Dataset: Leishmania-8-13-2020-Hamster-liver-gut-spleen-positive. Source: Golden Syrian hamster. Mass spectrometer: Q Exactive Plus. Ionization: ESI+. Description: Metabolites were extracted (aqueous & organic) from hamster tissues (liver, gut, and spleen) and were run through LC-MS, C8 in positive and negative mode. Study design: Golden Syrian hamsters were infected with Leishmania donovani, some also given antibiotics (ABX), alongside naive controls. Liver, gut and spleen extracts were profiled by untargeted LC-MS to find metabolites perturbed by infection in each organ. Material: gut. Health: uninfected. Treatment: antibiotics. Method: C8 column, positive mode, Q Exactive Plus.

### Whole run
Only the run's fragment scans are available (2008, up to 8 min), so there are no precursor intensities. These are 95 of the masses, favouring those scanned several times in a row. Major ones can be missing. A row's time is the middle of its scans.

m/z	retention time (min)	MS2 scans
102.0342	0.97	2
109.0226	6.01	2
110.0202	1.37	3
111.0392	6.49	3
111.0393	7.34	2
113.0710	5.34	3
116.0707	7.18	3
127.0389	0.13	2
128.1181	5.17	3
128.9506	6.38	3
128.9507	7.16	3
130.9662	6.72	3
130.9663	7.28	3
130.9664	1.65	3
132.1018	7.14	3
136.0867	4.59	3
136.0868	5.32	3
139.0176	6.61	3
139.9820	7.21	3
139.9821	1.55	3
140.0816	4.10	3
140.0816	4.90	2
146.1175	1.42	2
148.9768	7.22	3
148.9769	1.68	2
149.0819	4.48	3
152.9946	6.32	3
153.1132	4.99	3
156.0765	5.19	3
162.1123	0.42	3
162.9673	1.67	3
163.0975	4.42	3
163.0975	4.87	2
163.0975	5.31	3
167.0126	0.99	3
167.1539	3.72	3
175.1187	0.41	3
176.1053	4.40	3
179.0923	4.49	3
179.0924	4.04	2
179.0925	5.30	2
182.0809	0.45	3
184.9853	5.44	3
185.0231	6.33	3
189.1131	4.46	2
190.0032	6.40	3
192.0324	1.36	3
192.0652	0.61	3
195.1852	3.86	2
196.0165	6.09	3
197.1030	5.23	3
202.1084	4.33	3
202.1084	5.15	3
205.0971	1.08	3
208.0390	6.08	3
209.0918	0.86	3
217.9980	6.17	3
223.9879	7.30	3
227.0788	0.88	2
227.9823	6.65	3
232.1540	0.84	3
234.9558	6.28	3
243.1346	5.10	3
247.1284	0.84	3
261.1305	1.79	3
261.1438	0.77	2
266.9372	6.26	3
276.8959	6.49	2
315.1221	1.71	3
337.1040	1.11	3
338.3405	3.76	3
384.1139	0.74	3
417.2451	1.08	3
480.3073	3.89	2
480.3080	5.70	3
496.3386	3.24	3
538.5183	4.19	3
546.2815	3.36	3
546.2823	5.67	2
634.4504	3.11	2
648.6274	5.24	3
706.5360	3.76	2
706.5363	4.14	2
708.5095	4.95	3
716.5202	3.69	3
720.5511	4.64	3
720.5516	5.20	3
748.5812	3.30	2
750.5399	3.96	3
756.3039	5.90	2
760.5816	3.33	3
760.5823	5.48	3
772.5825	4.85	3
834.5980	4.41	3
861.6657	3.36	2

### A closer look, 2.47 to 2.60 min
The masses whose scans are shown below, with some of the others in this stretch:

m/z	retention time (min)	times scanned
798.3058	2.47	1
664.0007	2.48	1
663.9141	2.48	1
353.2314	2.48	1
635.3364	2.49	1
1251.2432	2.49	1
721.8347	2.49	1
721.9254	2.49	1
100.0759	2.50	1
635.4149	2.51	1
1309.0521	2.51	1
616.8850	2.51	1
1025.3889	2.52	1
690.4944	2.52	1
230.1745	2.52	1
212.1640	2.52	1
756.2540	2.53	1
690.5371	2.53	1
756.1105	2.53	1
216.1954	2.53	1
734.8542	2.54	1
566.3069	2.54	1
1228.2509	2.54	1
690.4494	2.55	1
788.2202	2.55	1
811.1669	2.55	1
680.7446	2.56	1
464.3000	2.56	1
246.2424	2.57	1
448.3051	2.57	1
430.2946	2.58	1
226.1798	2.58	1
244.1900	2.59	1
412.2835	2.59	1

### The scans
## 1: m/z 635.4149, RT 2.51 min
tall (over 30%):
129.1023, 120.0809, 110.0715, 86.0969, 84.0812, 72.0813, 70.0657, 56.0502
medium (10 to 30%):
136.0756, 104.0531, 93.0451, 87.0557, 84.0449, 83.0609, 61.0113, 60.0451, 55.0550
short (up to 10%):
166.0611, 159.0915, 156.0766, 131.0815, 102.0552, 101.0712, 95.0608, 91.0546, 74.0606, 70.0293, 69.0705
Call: Ion formula probably C32H55N6O7+. Another ion of the same compound would help confirm this. Estimated probability 0.55.
Fragment ions:
55.0550 C4H7+
56.0502 C3H6N+
60.0451 C2H6NO+
69.0705 C5H9+
70.0293 C3H4NO+
70.0657 C4H8N+
72.0813 C4H10N+
74.0606 C3H8NO+
83.0609 C4H7N2+
84.0449 C4H6NO+
84.0812 C5H10N+
86.0969 C5H12N+
87.0557 C3H7N2O+
91.0546 C7H7+
93.0451 C5H5N2+
95.0608 C5H7N2+
101.0712 C4H9N2O+
102.0552 C4H8NO2+
110.0715 C5H8N3+
120.0809 C8H10N+
129.1023 C6H13N2O+
131.0815 C5H11N2O2+
136.0756 C8H10NO+
156.0766 C6H10N3O2+
159.0915 C10H11N2+
166.0611 C7H8N3O2+

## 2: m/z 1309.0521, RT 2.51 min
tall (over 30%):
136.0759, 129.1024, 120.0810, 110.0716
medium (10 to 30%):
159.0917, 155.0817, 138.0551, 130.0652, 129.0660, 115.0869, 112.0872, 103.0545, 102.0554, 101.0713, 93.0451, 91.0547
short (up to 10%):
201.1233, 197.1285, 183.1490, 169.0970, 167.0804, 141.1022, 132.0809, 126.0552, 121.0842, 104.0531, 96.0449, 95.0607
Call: Small ions: 159.0917 C10H11N2+, 132.0809 C9H10N+, 130.0652 C9H8N+, 129.0660 C5H9N2O2+, 126.0552 C6H8NO2+, 120.0810 C8H10N+, 115.0869 C5H11N2O+, 112.0872 C5H10N3+, 110.0716 C5H8N3+, 103.0545 C8H7+, 102.0554 C4H8NO2+, 101.0713 C4H9N2O+, 96.0449 C5H6NO+, 95.0607 C5H7N2+, 93.0451 C5H5N2+, 91.0547 C7H7+.

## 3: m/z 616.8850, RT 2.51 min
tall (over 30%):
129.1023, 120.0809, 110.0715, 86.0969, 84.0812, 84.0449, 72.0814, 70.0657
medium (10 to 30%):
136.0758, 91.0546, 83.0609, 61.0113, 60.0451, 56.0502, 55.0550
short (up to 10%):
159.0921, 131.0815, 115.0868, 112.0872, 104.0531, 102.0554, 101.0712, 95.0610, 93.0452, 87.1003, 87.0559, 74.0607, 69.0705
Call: Small ions: 159.0921 C10H11N2+, 131.0815 C5H11N2O2+, 120.0809 C8H10N+, 115.0868 C5H11N2O+, 112.0872 C5H10N3+, 110.0715 C5H8N3+, 102.0554 C4H8NO2+, 101.0712 C4H9N2O+, 95.0610 C5H7N2+, 93.0452 C5H5N2+, 91.0546 C7H7+, 87.0559 C3H7N2O+, 86.0969 C5H12N+, 84.0812 C5H10N+, 84.0449 C4H6NO+, 83.0609 C4H7N2+, 74.0607 C3H8NO+, 72.0814 C4H10N+, 70.0657 C4H8N+, 69.0705 C5H9+, 60.0451 C2H6NO+, 56.0502 C3H6N+, 55.0550 C4H7+.

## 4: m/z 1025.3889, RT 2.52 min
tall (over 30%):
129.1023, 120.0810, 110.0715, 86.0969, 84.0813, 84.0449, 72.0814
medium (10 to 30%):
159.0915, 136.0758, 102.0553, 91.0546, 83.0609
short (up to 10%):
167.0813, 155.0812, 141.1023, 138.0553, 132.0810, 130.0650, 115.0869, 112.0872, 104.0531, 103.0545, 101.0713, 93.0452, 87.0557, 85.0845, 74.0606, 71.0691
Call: Small ions: 159.0915 C10H11N2+, 132.0810 C9H10N+, 130.0650 C9H8N+, 120.0810 C8H10N+, 115.0869 C5H11N2O+, 112.0872 C5H10N3+, 110.0715 C5H8N3+, 103.0545 C8H7+, 102.0553 C4H8NO2+, 101.0713 C4H9N2O+, 93.0452 C5H5N2+, 91.0546 C7H7+, 87.0557 C3H7N2O+, 86.0969 C5H12N+, 84.0813 C5H10N+, 84.0449 C4H6NO+, 83.0609 C4H7N2+, 74.0606 C3H8NO+, 72.0814 C4H10N+.

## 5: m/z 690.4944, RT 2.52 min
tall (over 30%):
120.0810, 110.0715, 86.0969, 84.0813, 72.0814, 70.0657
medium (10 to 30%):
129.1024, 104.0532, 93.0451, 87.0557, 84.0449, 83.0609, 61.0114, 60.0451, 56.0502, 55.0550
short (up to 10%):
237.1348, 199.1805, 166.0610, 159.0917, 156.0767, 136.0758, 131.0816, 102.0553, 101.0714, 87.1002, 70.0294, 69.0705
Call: Small ions: 159.0917 C10H11N2+, 131.0816 C5H11N2O2+, 120.0810 C8H10N+, 110.0715 C5H8N3+, 102.0553 C4H8NO2+, 101.0714 C4H9N2O+, 93.0451 C5H5N2+, 87.0557 C3H7N2O+, 86.0969 C5H12N+, 84.0813 C5H10N+, 84.0449 C4H6NO+, 83.0609 C4H7N2+, 72.0814 C4H10N+, 70.0657 C4H8N+, 70.0294 C3H4NO+, 69.0705 C5H9+, 60.0451 C2H6NO+, 56.0502 C3H6N+, 55.0550 C4H7+.

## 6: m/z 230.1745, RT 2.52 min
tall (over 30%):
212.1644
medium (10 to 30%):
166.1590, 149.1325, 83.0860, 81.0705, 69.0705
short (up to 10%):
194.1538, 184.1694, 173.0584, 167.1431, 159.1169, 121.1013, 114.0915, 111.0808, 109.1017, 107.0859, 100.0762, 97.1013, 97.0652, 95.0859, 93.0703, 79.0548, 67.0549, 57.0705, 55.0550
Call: Ion C12H24NO3+, likely [M+H]+ of C12H23NO3; structure open. Estimated probability 0.97. Likely class: Fatty Acyls.
Candidates for C12H23NO3 [M+H]+, with the chance of each:
12-amino-12-oxododecanoic acid, NC(=O)CCCCCCCCCCC(=O)O (in silico), p=0.21
something else, p=0.79
Fragment ions:
55.0550 C4H7+ (loss of C8H17NO3)
67.0549 C5H7+ (loss of C7H17NO3)
69.0705 C5H9+ (loss of C7H15NO3)
81.0705 C6H9+ (loss of C6H15NO3)
83.0860 C6H11+ (loss of C6H13NO3)
93.0703 C7H9+
95.0859 C7H11+ (loss of C5H13NO3)
97.0652 C6H9O+ (loss of C6H15NO2)
107.0859 C8H11+
149.1325 C11H17+
166.1590 C11H20N+ (loss of CH2O2 + H2O)
167.1431 C11H19O+ (loss of CH5NO2)
184.1694 C11H22NO+ (loss of CH2O2)
194.1538 C12H20NO+ (loss of 2 H2O)
212.1644 C12H22NO2+ (loss of H2O)

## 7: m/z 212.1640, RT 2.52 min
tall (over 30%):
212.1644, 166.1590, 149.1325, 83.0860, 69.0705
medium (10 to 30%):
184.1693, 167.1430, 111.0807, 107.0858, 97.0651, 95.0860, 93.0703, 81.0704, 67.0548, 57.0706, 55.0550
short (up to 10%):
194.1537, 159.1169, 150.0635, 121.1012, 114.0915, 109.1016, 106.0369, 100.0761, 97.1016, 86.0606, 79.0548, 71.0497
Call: Elutes with scan 6, and the two masses fit one molecule, C12H23NO3, as [M+H]+ there and [M+H-H2O]+ here. That would make the ion C12H22NO2+.
Fragment ions:
55.0550 C4H7+ (loss of C8H15NO2)
57.0706 C4H9+ (loss of C8H13NO2)
67.0548 C5H7+ (loss of C7H15NO2)
69.0705 C5H9+ (loss of C7H13NO2)
71.0497 C4H7O+ (loss of C8H15NO)
79.0548 C6H7+ (loss of C6H15NO2)
81.0704 C6H9+ (loss of C6H13NO2)
83.0860 C6H11+ (loss of C6H11NO2)
93.0703 C7H9+ (loss of C5H13NO2)
95.0860 C7H11+ (loss of C5H11NO2)
97.0651 C6H9O+ (loss of C6H13NO)
97.1016 C7H13+ (loss of C5H9NO2)
107.0858 C8H11+ (loss of C4H11NO2)
109.1016 C8H13+ (loss of C4H9NO2)
111.0807 C7H11O+ (loss of C5H11NO)
114.0915 C6H12NO+ (loss of C6H10O)
121.1012 C9H13+ (loss of C3H9NO2)
149.1325 C11H17+ (loss of CH5NO2)
159.1169 C12H15+ (loss of 2 H2O + NH3)
166.1590 C11H20N+ (loss of CH2O2)
167.1430 C11H19O+ (loss of CH3NO)
212.1644 precursor

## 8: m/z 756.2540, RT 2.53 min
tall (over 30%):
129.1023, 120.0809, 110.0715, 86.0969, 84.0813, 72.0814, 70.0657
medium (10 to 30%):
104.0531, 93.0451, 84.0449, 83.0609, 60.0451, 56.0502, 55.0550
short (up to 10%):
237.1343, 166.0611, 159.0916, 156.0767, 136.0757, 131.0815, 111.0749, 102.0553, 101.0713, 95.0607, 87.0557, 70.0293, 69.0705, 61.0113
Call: Small ions: 159.0916 C10H11N2+, 156.0767 C6H10N3O2+, 131.0815 C5H11N2O2+, 120.0809 C8H10N+, 110.0715 C5H8N3+, 102.0553 C4H8NO2+, 101.0713 C4H9N2O+, 95.0607 C5H7N2+, 93.0451 C5H5N2+, 87.0557 C3H7N2O+, 86.0969 C5H12N+, 84.0813 C5H10N+, 84.0449 C4H6NO+, 83.0609 C4H7N2+, 72.0814 C4H10N+, 70.0657 C4H8N+, 69.0705 C5H9+, 60.0451 C2H6NO+, 56.0502 C3H6N+, 55.0550 C4H7+.

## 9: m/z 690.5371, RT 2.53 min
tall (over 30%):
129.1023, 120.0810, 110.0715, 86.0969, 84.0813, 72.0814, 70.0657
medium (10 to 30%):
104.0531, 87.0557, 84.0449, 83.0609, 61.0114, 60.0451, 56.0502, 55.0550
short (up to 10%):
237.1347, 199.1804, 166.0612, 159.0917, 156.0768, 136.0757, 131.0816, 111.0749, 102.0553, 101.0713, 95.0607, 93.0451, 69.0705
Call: Small ions: 159.0917 C10H11N2+, 156.0768 C6H10N3O2+, 131.0816 C5H11N2O2+, 120.0810 C8H10N+, 110.0715 C5H8N3+, 102.0553 C4H8NO2+, 101.0713 C4H9N2O+, 95.0607 C5H7N2+, 93.0451 C5H5N2+, 87.0557 C3H7N2O+, 86.0969 C5H12N+, 84.0813 C5H10N+, 84.0449 C4H6NO+, 83.0609 C4H7N2+, 72.0814 C4H10N+, 70.0657 C4H8N+, 69.0705 C5H9+, 60.0451 C2H6NO+, 56.0502 C3H6N+, 55.0550 C4H7+.

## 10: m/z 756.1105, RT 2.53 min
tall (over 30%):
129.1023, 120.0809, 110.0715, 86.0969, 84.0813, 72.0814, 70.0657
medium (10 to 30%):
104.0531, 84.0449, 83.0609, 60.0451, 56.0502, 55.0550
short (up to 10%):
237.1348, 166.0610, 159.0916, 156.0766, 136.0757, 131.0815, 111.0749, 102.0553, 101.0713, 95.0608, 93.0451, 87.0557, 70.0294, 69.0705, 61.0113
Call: Small ions: 159.0916 C10H11N2+, 156.0766 C6H10N3O2+, 131.0815 C5H11N2O2+, 120.0809 C8H10N+, 110.0715 C5H8N3+, 101.0713 C4H9N2O+, 95.0608 C5H7N2+, 93.0451 C5H5N2+, 87.0557 C3H7N2O+, 86.0969 C5H12N+, 84.0813 C5H10N+, 84.0449 C4H6NO+, 83.0609 C4H7N2+, 72.0814 C4H10N+, 70.0657 C4H8N+, 69.0705 C5H9+, 60.0451 C2H6NO+, 56.0502 C3H6N+, 55.0550 C4H7+.

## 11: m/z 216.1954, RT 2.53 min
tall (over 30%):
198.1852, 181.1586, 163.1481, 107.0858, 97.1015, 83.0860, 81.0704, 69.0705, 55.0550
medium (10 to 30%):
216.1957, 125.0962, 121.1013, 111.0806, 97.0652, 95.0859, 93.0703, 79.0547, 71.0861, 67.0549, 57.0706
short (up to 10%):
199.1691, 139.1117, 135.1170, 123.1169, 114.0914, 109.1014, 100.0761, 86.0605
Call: Ion formula C12H26NO2+; adduct and structure open. Estimated probability 1.00. Likely class: Fatty Acyls.
Fragment ions:
55.0550 C4H7+ (loss of C8H19NO2)
57.0706 C4H9+ (loss of C8H17NO2)
67.0549 C5H7+
69.0705 C5H9+ (loss of C7H17NO2)
71.0861 C5H11+ (loss of C7H15NO2)
79.0547 C6H7+
81.0704 C6H9+
83.0860 C6H11+ (loss of C6H15NO2)
86.0605 C4H8NO+ (loss of C8H18O)
93.0703 C7H9+
95.0859 C7H11+
97.0652 C6H9O+
97.1015 C7H13+ (loss of C5H13NO2)
100.0761 C5H10NO+ (loss of C7H16O)
107.0858 C8H11+
109.1014 C8H13+
111.0806 C7H11O+
114.0914 C6H12NO+ (loss of C6H14O)
121.1013 C9H13+
123.1169 C9H15+
135.1170 C10H15+
139.1117 C9H15O+
163.1481 C12H19+ (loss of 2 H2O + NH3)
181.1586 C12H21O+ (loss of H2O + NH3)
198.1852 C12H24NO+ (loss of H2O)
199.1691 C12H23O2+ (loss of NH3)
216.1957 precursor

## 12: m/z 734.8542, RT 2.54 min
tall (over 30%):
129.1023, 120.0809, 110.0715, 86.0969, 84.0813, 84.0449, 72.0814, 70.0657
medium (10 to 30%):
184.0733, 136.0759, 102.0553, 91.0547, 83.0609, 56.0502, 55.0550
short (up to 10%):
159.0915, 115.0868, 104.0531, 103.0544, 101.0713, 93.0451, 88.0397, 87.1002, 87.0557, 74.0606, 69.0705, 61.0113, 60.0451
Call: Small ions: 159.0915 C10H11N2+, 120.0809 C8H10N+, 115.0868 C5H11N2O+, 110.0715 C5H8N3+, 103.0544 C8H7+, 102.0553 C4H8NO2+, 101.0713 C4H9N2O+, 93.0451 C5H5N2+, 91.0547 C7H7+, 88.0397 C3H6NO2+, 87.0557 C3H7N2O+, 86.0969 C5H12N+, 84.0813 C5H10N+, 84.0449 C4H6NO+, 83.0609 C4H7N2+, 74.0606 C3H8NO+, 72.0814 C4H10N+, 70.0657 C4H8N+, 69.0705 C5H9+, 60.0451 C2H6NO+, 56.0502 C3H6N+, 55.0550 C4H7+.

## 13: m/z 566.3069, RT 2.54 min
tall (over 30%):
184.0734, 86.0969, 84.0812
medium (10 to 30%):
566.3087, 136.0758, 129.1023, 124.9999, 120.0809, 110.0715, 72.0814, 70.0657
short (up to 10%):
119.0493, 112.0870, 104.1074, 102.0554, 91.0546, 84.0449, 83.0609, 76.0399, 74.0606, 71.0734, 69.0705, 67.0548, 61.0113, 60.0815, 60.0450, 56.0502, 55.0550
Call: Ion formula probably C24H50NNaO10P+. Another ion of the same compound would help confirm this. Estimated probability 0.58.
Fragment ions:
55.0550 C4H7+
56.0502 C3H6N+
60.0450 C2H6NO+
60.0815 C3H10N+
70.0657 C4H8N+
72.0814 C4H10N+
76.0399 C2H6NO2+
84.0449 C4H6NO+
84.0812 C5H10N+
86.0969 C5H12N+
91.0546 C7H7+
102.0554 C4H8NO2+
104.1074 C5H14NO+
120.0809 C8H10N+
136.0758 C8H10NO+
566.3087 precursor

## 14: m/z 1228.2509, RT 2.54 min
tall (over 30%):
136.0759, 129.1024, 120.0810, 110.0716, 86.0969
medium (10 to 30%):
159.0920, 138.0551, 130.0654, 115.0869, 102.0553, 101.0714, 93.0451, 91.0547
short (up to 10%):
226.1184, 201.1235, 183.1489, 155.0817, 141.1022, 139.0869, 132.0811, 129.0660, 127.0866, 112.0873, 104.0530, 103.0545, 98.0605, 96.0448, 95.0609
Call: Small ions: 159.0920 C10H11N2+, 132.0811 C9H10N+, 130.0654 C9H8N+, 129.0660 C5H9N2O2+, 120.0810 C8H10N+, 115.0869 C5H11N2O+, 112.0873 C5H10N3+, 110.0716 C5H8N3+, 103.0545 C8H7+, 102.0553 C4H8NO2+, 101.0714 C4H9N2O+, 98.0605 C5H8NO+, 96.0448 C5H6NO+, 95.0609 C5H7N2+, 93.0451 C5H5N2+, 91.0547 C7H7+, 86.0969 C5H12N+.

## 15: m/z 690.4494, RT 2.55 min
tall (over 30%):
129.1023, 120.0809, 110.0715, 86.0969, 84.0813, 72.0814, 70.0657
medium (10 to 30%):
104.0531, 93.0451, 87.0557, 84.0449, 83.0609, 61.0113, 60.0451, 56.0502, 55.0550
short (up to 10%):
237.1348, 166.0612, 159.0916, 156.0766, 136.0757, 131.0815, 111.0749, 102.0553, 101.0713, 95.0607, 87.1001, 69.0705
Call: Small ions: 159.0916 C10H11N2+, 156.0766 C6H10N3O2+, 131.0815 C5H11N2O2+, 120.0809 C8H10N+, 110.0715 C5H8N3+, 102.0553 C4H8NO2+, 101.0713 C4H9N2O+, 95.0607 C5H7N2+, 93.0451 C5H5N2+, 87.0557 C3H7N2O+, 86.0969 C5H12N+, 84.0813 C5H10N+, 84.0449 C4H6NO+, 83.0609 C4H7N2+, 72.0814 C4H10N+, 70.0657 C4H8N+, 69.0705 C5H9+, 60.0451 C2H6NO+, 56.0502 C3H6N+, 55.0550 C4H7+.

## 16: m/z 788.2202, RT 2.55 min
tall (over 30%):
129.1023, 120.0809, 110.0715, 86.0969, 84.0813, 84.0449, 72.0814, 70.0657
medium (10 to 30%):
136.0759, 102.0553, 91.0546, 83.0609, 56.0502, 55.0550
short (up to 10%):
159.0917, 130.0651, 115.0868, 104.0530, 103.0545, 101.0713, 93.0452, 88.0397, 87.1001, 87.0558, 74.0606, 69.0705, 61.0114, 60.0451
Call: Small ions: 159.0917 C10H11N2+, 130.0651 C9H8N+, 120.0809 C8H10N+, 115.0868 C5H11N2O+, 110.0715 C5H8N3+, 103.0545 C8H7+, 102.0553 C4H8NO2+, 101.0713 C4H9N2O+, 93.0452 C5H5N2+, 91.0546 C7H7+, 88.0397 C3H6NO2+, 87.0558 C3H7N2O+, 86.0969 C5H12N+, 84.0813 C5H10N+, 84.0449 C4H6NO+, 83.0609 C4H7N2+, 74.0606 C3H8NO+, 72.0814 C4H10N+, 70.0657 C4H8N+, 69.0705 C5H9+, 60.0451 C2H6NO+, 56.0502 C3H6N+, 55.0550 C4H7+.

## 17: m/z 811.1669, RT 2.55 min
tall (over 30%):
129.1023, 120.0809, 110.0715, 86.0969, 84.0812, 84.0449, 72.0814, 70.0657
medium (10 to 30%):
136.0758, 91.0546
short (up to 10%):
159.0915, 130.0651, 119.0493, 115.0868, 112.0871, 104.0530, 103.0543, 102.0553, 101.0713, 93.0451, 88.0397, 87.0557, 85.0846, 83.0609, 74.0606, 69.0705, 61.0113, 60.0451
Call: Small ions: 159.0915 C10H11N2+, 130.0651 C9H8N+, 120.0809 C8H10N+, 115.0868 C5H11N2O+, 110.0715 C5H8N3+, 103.0543 C8H7+, 102.0553 C4H8NO2+, 101.0713 C4H9N2O+, 93.0451 C5H5N2+, 91.0546 C7H7+, 88.0397 C3H6NO2+, 87.0557 C3H7N2O+, 86.0969 C5H12N+, 84.0812 C5H10N+, 84.0449 C4H6NO+, 83.0609 C4H7N2+, 74.0606 C3H8NO+, 72.0814 C4H10N+, 70.0657 C4H8N+, 69.0705 C5H9+, 60.0451 C2H6NO+.

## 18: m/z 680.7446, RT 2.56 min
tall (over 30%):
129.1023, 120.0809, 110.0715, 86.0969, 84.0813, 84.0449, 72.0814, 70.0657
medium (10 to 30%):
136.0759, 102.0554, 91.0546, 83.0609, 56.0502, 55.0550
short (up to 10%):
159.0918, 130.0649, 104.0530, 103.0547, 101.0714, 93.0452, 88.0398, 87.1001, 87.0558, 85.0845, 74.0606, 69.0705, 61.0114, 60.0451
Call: Small ions: 159.0918 C10H11N2+, 130.0649 C9H8N+, 120.0809 C8H10N+, 110.0715 C5H8N3+, 103.0547 C8H7+, 102.0554 C4H8NO2+, 101.0714 C4H9N2O+, 93.0452 C5H5N2+, 91.0546 C7H7+, 88.0398 C3H6NO2+, 87.0558 C3H7N2O+, 86.0969 C5H12N+, 84.0813 C5H10N+, 84.0449 C4H6NO+, 83.0609 C4H7N2+, 74.0606 C3H8NO+, 72.0814 C4H10N+, 70.0657 C4H8N+, 69.0705 C5H9+, 60.0451 C2H6NO+, 56.0502 C3H6N+, 55.0550 C4H7+.

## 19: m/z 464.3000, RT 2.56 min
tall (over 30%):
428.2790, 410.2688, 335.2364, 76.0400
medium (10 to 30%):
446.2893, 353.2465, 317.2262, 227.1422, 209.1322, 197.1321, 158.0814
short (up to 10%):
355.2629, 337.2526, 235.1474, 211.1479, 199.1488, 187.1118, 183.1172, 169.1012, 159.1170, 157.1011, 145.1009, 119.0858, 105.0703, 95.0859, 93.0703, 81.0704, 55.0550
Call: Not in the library, but it fragments like glycocholic acid (CC(CCC(=O)NCC(=O)O)C1CCC2C3C(O)CC4CC(O)CCC4(C)C3CC(O)C12C) offset by -2.0157 = -H2. Ion C26H42NO6+, neutral C26H41NO6. Likely change: two fewer hydrogens (one more ring or double bond). The scaffold is a hypothesis.
Fragment ions:
55.0550 C4H7+
76.0400 C2H6NO2+
81.0704 C6H9+
93.0703 C7H9+
95.0859 C7H11+
105.0703 C8H9+
119.0858 C9H11+
145.1009 C11H13+
157.1011 C12H13+
158.0814 C7H12NO3+
159.1170 C12H15+
169.1012 C13H13+
183.1172 C14H15+
197.1321 C15H17+
199.1488 C15H19+
209.1322 C16H17+
211.1479 C16H19+
317.2262 C24H29+
335.2364 C24H31O+
337.2526 C24H33O+
410.2688 C26H36NO3+ (loss of 3 H2O)
428.2790 C26H38NO4+ (loss of 2 H2O)
446.2893 C26H40NO5+ (loss of H2O)

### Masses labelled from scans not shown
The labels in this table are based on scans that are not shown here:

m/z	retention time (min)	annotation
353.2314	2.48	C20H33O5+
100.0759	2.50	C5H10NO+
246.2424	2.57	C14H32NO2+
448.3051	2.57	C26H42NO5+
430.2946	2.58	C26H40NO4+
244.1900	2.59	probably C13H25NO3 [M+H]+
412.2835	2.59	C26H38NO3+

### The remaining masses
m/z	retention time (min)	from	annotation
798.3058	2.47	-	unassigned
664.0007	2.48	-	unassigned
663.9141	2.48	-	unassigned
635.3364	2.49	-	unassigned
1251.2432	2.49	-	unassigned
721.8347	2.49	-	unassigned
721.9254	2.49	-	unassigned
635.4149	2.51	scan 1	tentatively C32H55N6O7+
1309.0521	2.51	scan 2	unassigned
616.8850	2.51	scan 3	unassigned
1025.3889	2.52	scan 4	unassigned
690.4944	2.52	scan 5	unassigned
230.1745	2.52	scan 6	probably C12H23NO3 [M+H]+
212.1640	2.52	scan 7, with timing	probably [M+H-H2O]+ of the molecule that gives 230.1745 (C12H23NO3)
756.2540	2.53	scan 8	unassigned
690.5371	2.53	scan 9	unassigned
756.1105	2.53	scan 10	unassigned
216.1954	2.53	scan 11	C12H26NO2+
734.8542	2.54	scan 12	unassigned
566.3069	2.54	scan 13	tentatively C24H50NNaO10P+
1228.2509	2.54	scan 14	unassigned
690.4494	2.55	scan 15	unassigned
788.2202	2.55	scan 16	unassigned
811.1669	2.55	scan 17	unassigned
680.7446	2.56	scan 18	unassigned
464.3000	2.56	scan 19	C26H42NO6+
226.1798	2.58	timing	probably [M+H-H2O]+ of the molecule that gives 244.1900 (C13H25NO3)

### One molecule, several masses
- At 2.52 min, 2 masses probably come from one molecule, C12H23NO3: 230.1745 [M+H]+ and 212.1640 [M+H-H2O]+.
- At 2.59 min, 2 masses probably come from one molecule, C13H25NO3: 244.1900 [M+H]+ and 226.1798 [M+H-H2O]+.